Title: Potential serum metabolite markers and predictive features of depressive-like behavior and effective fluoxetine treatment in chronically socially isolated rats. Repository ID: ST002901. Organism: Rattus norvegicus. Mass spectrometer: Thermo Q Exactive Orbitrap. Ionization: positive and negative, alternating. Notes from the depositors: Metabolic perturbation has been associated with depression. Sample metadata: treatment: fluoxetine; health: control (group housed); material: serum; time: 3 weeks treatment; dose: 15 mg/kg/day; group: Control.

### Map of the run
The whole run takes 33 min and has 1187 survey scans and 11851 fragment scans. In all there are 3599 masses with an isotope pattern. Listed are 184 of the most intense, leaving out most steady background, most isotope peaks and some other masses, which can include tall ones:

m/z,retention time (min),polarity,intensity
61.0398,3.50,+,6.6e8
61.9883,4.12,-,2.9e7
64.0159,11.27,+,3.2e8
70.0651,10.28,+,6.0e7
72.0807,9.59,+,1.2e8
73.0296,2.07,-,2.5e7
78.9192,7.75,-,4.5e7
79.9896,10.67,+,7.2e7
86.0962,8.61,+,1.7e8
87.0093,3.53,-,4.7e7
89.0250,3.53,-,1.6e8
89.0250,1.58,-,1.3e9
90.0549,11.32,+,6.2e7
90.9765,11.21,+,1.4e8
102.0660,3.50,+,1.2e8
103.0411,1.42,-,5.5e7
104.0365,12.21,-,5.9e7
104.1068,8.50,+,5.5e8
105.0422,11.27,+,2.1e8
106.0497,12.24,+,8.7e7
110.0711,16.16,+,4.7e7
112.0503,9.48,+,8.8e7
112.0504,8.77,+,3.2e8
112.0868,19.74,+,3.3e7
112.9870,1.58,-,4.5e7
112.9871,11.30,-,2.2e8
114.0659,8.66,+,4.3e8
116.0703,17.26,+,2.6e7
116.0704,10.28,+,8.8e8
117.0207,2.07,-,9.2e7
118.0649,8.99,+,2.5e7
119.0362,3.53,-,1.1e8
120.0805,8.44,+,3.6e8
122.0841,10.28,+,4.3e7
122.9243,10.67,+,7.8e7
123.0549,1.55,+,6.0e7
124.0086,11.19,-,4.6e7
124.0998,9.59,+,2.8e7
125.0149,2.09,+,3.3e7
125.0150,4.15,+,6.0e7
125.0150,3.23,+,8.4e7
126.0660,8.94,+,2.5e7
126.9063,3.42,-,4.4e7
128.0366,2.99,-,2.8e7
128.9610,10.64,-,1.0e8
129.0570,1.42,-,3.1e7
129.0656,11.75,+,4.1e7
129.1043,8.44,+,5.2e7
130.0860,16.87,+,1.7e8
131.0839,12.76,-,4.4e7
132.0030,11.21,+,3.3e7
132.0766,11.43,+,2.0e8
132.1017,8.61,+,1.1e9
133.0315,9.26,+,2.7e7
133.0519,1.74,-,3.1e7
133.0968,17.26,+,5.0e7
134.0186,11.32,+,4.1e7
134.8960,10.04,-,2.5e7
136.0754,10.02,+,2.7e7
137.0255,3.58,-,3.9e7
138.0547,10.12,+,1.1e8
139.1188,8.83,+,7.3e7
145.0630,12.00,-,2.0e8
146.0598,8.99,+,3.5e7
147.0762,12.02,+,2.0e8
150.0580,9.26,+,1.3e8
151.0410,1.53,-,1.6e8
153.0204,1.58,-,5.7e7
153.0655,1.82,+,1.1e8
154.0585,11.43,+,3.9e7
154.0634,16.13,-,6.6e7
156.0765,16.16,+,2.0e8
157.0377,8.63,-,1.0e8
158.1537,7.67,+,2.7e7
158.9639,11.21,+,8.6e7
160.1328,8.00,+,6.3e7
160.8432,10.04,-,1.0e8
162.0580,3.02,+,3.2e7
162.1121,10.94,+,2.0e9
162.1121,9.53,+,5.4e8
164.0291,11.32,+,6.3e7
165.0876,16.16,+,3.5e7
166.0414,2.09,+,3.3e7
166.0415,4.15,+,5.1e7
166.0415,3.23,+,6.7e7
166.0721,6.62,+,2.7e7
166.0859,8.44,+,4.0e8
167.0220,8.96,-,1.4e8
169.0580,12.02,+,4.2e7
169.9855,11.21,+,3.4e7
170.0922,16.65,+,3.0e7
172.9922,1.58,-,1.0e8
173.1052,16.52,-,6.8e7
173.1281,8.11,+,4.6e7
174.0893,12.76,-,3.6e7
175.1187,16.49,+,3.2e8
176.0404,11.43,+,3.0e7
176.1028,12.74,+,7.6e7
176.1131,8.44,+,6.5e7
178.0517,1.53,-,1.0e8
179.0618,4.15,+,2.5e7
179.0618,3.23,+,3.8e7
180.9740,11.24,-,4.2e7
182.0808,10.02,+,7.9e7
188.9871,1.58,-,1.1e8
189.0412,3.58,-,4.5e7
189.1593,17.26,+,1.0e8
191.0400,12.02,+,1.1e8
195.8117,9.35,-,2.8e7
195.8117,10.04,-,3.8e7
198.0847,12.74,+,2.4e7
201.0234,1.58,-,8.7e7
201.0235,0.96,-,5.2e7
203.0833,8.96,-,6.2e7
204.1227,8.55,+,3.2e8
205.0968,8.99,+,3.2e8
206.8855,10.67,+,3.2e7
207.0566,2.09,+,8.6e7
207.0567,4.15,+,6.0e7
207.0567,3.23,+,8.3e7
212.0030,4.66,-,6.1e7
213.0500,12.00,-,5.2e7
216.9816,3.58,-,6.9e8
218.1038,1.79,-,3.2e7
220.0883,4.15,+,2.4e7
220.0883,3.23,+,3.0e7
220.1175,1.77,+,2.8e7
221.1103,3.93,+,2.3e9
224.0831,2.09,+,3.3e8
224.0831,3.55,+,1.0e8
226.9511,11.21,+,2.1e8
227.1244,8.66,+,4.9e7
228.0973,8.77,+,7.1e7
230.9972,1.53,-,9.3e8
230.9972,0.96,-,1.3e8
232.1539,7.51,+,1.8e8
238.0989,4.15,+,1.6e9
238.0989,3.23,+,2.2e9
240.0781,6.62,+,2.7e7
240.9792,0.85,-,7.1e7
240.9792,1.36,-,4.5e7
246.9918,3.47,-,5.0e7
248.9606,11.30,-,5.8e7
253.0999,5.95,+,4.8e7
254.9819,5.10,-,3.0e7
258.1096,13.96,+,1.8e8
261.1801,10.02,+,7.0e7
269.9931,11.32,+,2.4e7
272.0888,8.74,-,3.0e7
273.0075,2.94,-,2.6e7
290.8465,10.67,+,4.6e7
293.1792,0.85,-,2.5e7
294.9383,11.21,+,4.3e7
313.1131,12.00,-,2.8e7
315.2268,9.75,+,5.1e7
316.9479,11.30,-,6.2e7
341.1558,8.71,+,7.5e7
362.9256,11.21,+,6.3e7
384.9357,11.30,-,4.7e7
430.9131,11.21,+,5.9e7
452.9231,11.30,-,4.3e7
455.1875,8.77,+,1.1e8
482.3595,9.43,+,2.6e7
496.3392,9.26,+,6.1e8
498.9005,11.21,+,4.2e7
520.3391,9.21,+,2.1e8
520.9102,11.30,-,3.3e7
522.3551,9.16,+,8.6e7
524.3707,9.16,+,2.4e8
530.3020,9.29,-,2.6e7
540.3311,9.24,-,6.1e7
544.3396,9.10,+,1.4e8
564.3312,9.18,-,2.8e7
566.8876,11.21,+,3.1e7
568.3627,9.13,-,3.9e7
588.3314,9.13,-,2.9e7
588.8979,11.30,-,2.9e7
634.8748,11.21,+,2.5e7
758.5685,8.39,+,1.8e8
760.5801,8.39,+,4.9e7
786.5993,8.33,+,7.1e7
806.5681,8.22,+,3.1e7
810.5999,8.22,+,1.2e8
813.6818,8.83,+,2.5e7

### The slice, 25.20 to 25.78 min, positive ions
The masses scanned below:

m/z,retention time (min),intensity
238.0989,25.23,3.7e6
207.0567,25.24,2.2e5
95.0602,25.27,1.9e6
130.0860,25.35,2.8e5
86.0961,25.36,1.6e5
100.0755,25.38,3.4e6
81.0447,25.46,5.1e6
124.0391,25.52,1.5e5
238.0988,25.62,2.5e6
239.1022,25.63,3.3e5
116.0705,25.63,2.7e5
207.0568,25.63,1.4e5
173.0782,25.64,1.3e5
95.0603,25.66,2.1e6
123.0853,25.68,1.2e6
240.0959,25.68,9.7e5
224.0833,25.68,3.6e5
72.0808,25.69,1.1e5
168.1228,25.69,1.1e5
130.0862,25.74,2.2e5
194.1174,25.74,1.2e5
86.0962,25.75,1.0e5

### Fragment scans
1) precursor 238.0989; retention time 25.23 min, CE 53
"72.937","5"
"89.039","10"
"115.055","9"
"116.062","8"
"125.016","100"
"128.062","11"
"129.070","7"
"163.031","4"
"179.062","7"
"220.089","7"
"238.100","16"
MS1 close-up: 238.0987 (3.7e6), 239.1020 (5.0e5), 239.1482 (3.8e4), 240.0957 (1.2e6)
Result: Putatively Ketamine (C13H16ClNO, [M+H]+): CNC1(c2ccccc2Cl)CCCCC1=O. Class: Benzene and substituted derivatives.
Peak formulas, by exact mass:
m/z 89.039 C7H5+ (C6H12ClNO lost)
m/z 115.055 C9H7+ (C4H10ClNO lost)
m/z 125.016 C7H6Cl+ chlorobenzyl
m/z 128.062 C10H8+•
m/z 129.070 C10H9+ (C3H8ClNO lost)
m/z 163.031 C10H8Cl+ (C3H9NO lost)
m/z 238.100 precursor

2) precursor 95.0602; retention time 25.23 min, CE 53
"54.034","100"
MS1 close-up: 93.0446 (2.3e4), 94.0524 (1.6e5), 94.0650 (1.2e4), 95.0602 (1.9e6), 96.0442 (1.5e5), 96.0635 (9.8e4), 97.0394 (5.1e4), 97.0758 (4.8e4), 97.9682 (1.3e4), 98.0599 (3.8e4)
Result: The ion is C5H7N2+. Estimated probability 0.99.
Peak formulas, by exact mass:
m/z 54.034 C3H4N+ (C2H3N lost)

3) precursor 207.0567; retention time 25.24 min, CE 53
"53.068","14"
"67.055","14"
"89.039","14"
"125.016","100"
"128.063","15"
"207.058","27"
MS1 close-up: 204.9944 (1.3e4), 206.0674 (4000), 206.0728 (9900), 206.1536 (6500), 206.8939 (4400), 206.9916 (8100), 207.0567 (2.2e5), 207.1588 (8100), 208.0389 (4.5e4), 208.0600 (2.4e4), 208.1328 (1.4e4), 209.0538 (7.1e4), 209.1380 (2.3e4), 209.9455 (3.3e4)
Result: Tentative composition C12H12ClO+. Estimated probability 0.83.
Peak formulas, by exact mass:
m/z 67.055 C5H7+ (C7H5ClO lost)
m/z 89.039 C7H5+ (C5H7ClO lost)
m/z 125.016 C7H6Cl+ (C5H6O lost)
m/z 128.063 C10H8+•
m/z 207.058 precursor

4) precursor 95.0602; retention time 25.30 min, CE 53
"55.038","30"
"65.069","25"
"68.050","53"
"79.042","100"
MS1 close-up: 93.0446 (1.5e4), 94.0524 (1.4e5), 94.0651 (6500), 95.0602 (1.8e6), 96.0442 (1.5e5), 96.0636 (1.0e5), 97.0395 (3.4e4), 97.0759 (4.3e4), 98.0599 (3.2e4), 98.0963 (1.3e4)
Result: The ion is C5H7N2+. Estimated probability 1.00. Class: Pyridines and derivatives.
Peak formulas, by exact mass:
m/z 68.050 C4H6N+ (HCN lost)
m/z 79.042 C5H5N+•

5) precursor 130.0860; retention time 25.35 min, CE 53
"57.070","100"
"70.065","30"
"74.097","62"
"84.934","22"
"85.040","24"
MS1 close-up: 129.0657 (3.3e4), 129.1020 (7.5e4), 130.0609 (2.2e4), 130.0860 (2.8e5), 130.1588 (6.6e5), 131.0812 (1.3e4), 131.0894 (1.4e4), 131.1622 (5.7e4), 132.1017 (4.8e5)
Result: The ion is C6H12NO2+. Estimated probability 0.99.
Peak formulas, by exact mass:
m/z 57.070 C4H9+ (C2H3NO2 lost)
m/z 70.065 C4H8N+ (C2H4O2 lost)
m/z 74.097 C4H12N+ (C2O2 lost)

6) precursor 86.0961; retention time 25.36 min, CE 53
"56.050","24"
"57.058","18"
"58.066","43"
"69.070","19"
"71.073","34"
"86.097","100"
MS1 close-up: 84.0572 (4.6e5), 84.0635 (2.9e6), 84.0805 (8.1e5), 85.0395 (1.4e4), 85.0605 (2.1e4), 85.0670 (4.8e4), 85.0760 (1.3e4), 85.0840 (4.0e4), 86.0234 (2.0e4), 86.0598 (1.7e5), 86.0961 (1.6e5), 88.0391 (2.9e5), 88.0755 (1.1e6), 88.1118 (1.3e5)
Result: The ion is C5H12N+. Estimated probability 1.00.
Peak formulas, by exact mass:
m/z 56.050 C3H6N+ (C2H6 lost)
m/z 58.066 C3H8N+ (C2H4 lost)
m/z 69.070 C5H9+ (NH3 lost)
m/z 86.097 precursor

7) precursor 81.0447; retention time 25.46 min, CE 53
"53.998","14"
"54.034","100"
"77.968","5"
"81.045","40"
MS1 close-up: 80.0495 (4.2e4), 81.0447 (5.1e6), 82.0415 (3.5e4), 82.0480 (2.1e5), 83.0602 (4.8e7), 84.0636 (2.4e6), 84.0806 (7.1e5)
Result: The ion is C4H5N2+. Estimated probability 0.99.
Peak formulas, by exact mass:
m/z 54.034 C3H4N+ (HCN lost)
m/z 81.045 precursor
Possible structures for C4H4N2 [M+H]+ (probability):
Pyrimidine, c1cncnc1: 8%
Pyrazine, c1cnccn1: 8%
something else: 84%

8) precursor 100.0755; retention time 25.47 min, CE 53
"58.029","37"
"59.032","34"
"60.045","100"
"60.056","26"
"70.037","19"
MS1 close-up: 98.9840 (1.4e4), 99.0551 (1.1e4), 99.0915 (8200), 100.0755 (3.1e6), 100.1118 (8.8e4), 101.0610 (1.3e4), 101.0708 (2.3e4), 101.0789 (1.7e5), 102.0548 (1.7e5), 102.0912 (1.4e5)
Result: The ion is C5H10NO+. Estimated probability 1.00.
Peak formulas, by exact mass:
m/z 58.029 C2H4NO+ (C3H6 lost)
m/z 60.045 C2H6NO+ (C3H4 lost)

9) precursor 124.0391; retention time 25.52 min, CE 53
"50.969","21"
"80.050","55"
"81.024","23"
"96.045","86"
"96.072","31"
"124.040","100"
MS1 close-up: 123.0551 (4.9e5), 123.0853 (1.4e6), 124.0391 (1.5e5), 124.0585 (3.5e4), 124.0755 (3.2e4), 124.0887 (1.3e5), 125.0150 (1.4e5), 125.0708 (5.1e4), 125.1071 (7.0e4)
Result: Ion C6H6NO2+, likely [M+H]+ of C6H5NO2; structure open. Estimated probability 0.90. Class: Pyridines and derivatives.
Peak formulas, by exact mass:
m/z 80.050 C5H6N+ (CO2 lost)
m/z 96.045 C5H6NO+ (CO lost)
m/z 124.040 precursor
Possible structures for C6H5NO2 [M+H]+ (probability):
nicotinic acid, O=C(O)c1cccnc1: 48%
Isonicotinic acid, O=C(O)c1ccncc1: 21%
something else: 31%

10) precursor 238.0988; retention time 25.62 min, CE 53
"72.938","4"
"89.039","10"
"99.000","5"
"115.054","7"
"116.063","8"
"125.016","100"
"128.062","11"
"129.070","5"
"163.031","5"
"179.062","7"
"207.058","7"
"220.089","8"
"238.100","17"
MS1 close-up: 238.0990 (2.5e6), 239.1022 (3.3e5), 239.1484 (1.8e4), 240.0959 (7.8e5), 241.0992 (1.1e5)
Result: Level 2: Ketamine | C13H16ClNO | [M+H]+ | CNC1(c2ccccc2Cl)CCCCC1=O Isomers are not excluded. Belongs to Benzene and substituted derivatives.
Peak formulas, by exact mass:
m/z 89.039 C7H5+ (C6H12ClNO lost)
m/z 99.000 C5H4Cl+ (C8H13NO lost)
m/z 115.054 C9H7+ (C4H10ClNO lost)
m/z 125.016 C7H6Cl+ chlorobenzyl
m/z 128.062 C10H8+•
m/z 129.070 C10H9+ (C3H8ClNO lost)
m/z 163.031 C10H8Cl+ (C3H9NO lost)
m/z 238.100 precursor

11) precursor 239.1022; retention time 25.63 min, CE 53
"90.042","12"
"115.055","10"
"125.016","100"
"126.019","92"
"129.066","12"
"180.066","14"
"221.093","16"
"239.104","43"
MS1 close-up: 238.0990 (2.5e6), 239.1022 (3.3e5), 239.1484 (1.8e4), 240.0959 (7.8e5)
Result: The ion is C13H17ClNO+. The selected precursor is its M+1 isotope peak.

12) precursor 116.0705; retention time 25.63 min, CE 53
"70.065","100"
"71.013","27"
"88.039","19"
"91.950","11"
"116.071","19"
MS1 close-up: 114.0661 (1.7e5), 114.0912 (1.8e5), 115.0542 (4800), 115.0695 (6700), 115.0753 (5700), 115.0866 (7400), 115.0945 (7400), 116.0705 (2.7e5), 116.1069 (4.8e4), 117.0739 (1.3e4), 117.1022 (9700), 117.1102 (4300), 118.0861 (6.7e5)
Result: Tentatively Proline, O=C(O)C1CCCN1 (C5H9NO2, [M+H]+). Estimated probability 0.59.
Peak formulas, by exact mass:
m/z 70.065 C4H8N+ (CH2O2 lost)
m/z 71.013 C3H3O2+ (C2H7N lost)
m/z 88.039 C3H6NO2+ (C2H4 lost)
m/z 116.071 precursor
Possible structures for C5H9NO2 [M+H]+ (probability):
Proline, O=C(O)C1CCCN1: 59%
something else: 41%

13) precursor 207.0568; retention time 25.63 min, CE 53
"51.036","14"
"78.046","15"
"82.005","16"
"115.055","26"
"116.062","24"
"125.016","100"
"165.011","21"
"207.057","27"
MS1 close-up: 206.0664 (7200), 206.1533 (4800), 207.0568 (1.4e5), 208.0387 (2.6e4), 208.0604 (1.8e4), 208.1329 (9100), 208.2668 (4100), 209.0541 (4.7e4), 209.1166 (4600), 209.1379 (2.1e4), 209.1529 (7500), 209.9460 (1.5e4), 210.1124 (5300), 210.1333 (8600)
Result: The ion is C12H12ClO+. Estimated probability 0.96.
Peak formulas, by exact mass:
m/z 78.046 C6H6+•
m/z 115.055 C9H7+ (C3H5ClO lost)
m/z 116.062 C9H8+•
m/z 125.016 C7H6Cl+ (C5H6O lost)
m/z 165.011 C9H6ClO+ (C3H6 lost)
m/z 207.057 precursor

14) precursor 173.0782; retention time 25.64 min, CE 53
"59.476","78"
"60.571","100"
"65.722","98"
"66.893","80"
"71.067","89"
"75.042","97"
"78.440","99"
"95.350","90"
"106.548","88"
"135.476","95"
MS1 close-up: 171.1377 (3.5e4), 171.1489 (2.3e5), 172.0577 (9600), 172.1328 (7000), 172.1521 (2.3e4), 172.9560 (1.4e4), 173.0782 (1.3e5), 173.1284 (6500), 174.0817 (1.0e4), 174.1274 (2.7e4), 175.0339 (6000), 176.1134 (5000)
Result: The ion is C6H14NaO4+. Another ion of the same compound would help confirm this. Some main peaks are unassigned, so the spectrum may be mixed.

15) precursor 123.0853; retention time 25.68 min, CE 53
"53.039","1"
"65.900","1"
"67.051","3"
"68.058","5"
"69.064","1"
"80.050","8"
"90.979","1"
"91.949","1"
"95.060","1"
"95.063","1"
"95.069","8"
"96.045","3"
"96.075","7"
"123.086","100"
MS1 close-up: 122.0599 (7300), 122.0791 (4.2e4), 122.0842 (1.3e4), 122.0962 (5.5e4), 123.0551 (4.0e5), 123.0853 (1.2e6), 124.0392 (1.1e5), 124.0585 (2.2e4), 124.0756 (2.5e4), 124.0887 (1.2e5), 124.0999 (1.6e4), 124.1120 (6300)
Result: Losses from the precursor: HCN to 96.075.

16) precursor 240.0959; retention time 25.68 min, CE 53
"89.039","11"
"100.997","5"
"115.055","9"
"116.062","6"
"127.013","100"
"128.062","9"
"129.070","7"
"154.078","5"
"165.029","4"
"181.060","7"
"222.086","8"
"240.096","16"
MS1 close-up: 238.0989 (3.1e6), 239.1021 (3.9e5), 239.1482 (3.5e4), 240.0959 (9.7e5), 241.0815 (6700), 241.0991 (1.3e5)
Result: The ion is C13H17ClNO+. The selected precursor is its M+2 isotope peak.

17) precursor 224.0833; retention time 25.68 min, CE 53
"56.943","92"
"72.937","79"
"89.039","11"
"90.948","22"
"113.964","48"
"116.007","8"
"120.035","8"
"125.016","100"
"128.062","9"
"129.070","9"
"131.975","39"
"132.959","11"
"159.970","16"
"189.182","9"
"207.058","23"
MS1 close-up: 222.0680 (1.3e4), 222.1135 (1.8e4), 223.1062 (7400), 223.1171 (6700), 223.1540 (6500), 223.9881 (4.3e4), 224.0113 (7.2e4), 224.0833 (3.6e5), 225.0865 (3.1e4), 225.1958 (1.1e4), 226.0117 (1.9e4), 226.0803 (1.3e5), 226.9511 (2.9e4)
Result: Losses from the precursor: NH3 to 207.058.

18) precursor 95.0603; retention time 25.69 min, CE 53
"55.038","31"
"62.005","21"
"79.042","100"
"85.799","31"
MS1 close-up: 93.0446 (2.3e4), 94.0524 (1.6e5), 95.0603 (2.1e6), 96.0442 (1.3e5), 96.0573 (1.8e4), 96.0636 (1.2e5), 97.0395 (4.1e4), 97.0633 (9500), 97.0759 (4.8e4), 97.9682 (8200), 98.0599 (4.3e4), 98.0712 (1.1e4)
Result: The ion is C5H7N2+. Estimated probability 1.00.
Peak formulas, by exact mass:
m/z 79.042 C5H5N+•

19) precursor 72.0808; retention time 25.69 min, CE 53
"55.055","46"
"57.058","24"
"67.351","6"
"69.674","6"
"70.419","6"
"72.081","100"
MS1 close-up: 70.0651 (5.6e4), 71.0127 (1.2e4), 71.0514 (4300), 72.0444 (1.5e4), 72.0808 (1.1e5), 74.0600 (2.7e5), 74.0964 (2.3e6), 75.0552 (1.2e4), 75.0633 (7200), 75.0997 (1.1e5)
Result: Ion C4H10N+, likely [M+H]+ of C4H9N; structure open. A better scan would help confirm this. Estimated probability 0.85.
Peak formulas, by exact mass:
m/z 55.055 C4H7+ (NH3 lost)
m/z 72.081 precursor
Possible structures (probability):
Pyrrolidine, C1CCNC1 as [M+H]+: 38%
1-amino-2-methylpropan-2-ol, CC(C)(O)CN as [M+H-H2O]+: 5%
something else: 57%

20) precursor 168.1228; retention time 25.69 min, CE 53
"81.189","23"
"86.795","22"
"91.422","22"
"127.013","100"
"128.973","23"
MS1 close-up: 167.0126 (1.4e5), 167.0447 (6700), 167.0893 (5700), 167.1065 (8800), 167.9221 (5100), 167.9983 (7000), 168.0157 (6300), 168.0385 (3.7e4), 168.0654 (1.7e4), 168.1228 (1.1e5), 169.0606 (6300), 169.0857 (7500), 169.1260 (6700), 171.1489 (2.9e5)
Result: Tentative composition C6H18NO4+. Another ion of the same compound would help confirm this. Some main peaks are unassigned, so the spectrum may be mixed.

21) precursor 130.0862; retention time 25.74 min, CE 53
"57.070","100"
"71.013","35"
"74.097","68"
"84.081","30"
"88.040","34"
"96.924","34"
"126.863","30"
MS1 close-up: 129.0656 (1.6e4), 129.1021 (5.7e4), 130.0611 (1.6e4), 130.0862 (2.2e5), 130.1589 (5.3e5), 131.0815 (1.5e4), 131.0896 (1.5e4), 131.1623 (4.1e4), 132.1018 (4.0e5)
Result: Ion C6H12NO2+, likely [M+H]+ of C6H11NO2; structure open. Estimated probability 0.81. The spectrum may be mixed.
Peak formulas, by exact mass:
m/z 57.070 C4H9+ (C2H3NO2 lost)
m/z 71.013 C3H3O2+ (C3H9N lost)
m/z 74.097 C4H12N+ (C2O2 lost)
m/z 84.081 C5H10N+ (CH2O2 lost)
m/z 88.040 C3H6NO2+ (C3H6 lost)

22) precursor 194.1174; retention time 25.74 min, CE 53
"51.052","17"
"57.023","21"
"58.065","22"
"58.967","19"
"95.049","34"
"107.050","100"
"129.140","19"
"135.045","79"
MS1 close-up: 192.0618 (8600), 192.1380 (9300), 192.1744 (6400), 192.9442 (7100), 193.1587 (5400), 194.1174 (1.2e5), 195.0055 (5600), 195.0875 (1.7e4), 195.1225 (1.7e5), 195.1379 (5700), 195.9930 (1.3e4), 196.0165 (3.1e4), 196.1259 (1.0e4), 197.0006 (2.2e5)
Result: Losses from the precursor: C3H9N to 135.045.

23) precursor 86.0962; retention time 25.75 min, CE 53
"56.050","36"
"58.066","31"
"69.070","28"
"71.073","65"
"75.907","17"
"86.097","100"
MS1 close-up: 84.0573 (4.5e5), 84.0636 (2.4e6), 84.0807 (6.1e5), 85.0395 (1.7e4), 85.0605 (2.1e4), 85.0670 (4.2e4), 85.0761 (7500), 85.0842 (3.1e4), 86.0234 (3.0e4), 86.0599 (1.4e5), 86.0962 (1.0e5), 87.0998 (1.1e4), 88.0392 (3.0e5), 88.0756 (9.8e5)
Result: The ion is C5H12N+. Estimated probability 1.00.
Peak formulas, by exact mass:
m/z 56.050 C3H6N+ (C2H6 lost)
m/z 58.066 C3H8N+ (C2H4 lost)
m/z 69.070 C5H9+ (NH3 lost)
m/z 86.097 precursor

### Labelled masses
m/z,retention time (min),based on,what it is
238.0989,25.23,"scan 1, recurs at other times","putatively Ketamine, C13H16ClNO [M+H]+ (perhaps background, or a peak's tail)"
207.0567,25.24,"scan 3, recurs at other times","tentatively C12H12ClO+ (perhaps background, or a peak's tail)"
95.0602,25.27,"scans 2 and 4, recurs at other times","C5H7N2+ (perhaps background, or a peak's tail)"
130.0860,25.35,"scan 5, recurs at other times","C6H12NO2+ (perhaps background, or a peak's tail)"
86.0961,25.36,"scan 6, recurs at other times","C5H12N+ (perhaps background, or a peak's tail)"
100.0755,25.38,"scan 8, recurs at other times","C5H10NO+ (perhaps background, or a peak's tail)"
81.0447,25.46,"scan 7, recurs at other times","C4H5N2+ (perhaps background, or a peak's tail)"
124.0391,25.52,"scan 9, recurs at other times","probably C6H5NO2 [M+H]+ (perhaps background, or a peak's tail)"
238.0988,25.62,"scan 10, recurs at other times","putatively Ketamine, C13H16ClNO [M+H]+ (perhaps background, or a peak's tail)"
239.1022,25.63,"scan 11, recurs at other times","perhaps an isotope peak of C13H17ClNO+ (perhaps background, or a peak's tail)"
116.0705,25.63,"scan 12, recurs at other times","tentatively Proline, C5H9NO2 [M+H]+ (perhaps background, or a peak's tail)"
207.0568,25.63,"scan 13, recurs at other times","C12H12ClO+ (perhaps background, or a peak's tail)"
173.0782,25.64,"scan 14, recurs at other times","probably C6H14NaO4+ (the spectrum may be mixed) (perhaps background, or a peak's tail)"
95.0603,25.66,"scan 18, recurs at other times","C5H7N2+ (perhaps background, or a peak's tail)"
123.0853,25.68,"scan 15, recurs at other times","not assigned (perhaps background, or a peak's tail)"
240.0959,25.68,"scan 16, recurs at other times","perhaps an isotope peak of C13H17ClNO+ (perhaps background, or a peak's tail)"
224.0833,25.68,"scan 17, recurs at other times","not assigned (perhaps background, or a peak's tail)"
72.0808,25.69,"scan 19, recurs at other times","probably C4H9N [M+H]+ (perhaps background, or a peak's tail)"
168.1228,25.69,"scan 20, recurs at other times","tentatively C6H18NO4+ (the spectrum may be mixed) (perhaps background, or a peak's tail)"
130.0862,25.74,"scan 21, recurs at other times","probably C6H11NO2 [M+H]+ (the spectrum may be mixed) (perhaps background, or a peak's tail)"
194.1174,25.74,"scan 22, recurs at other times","not assigned (perhaps background, or a peak's tail)"
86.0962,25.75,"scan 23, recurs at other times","C5H12N+ (perhaps background, or a peak's tail)"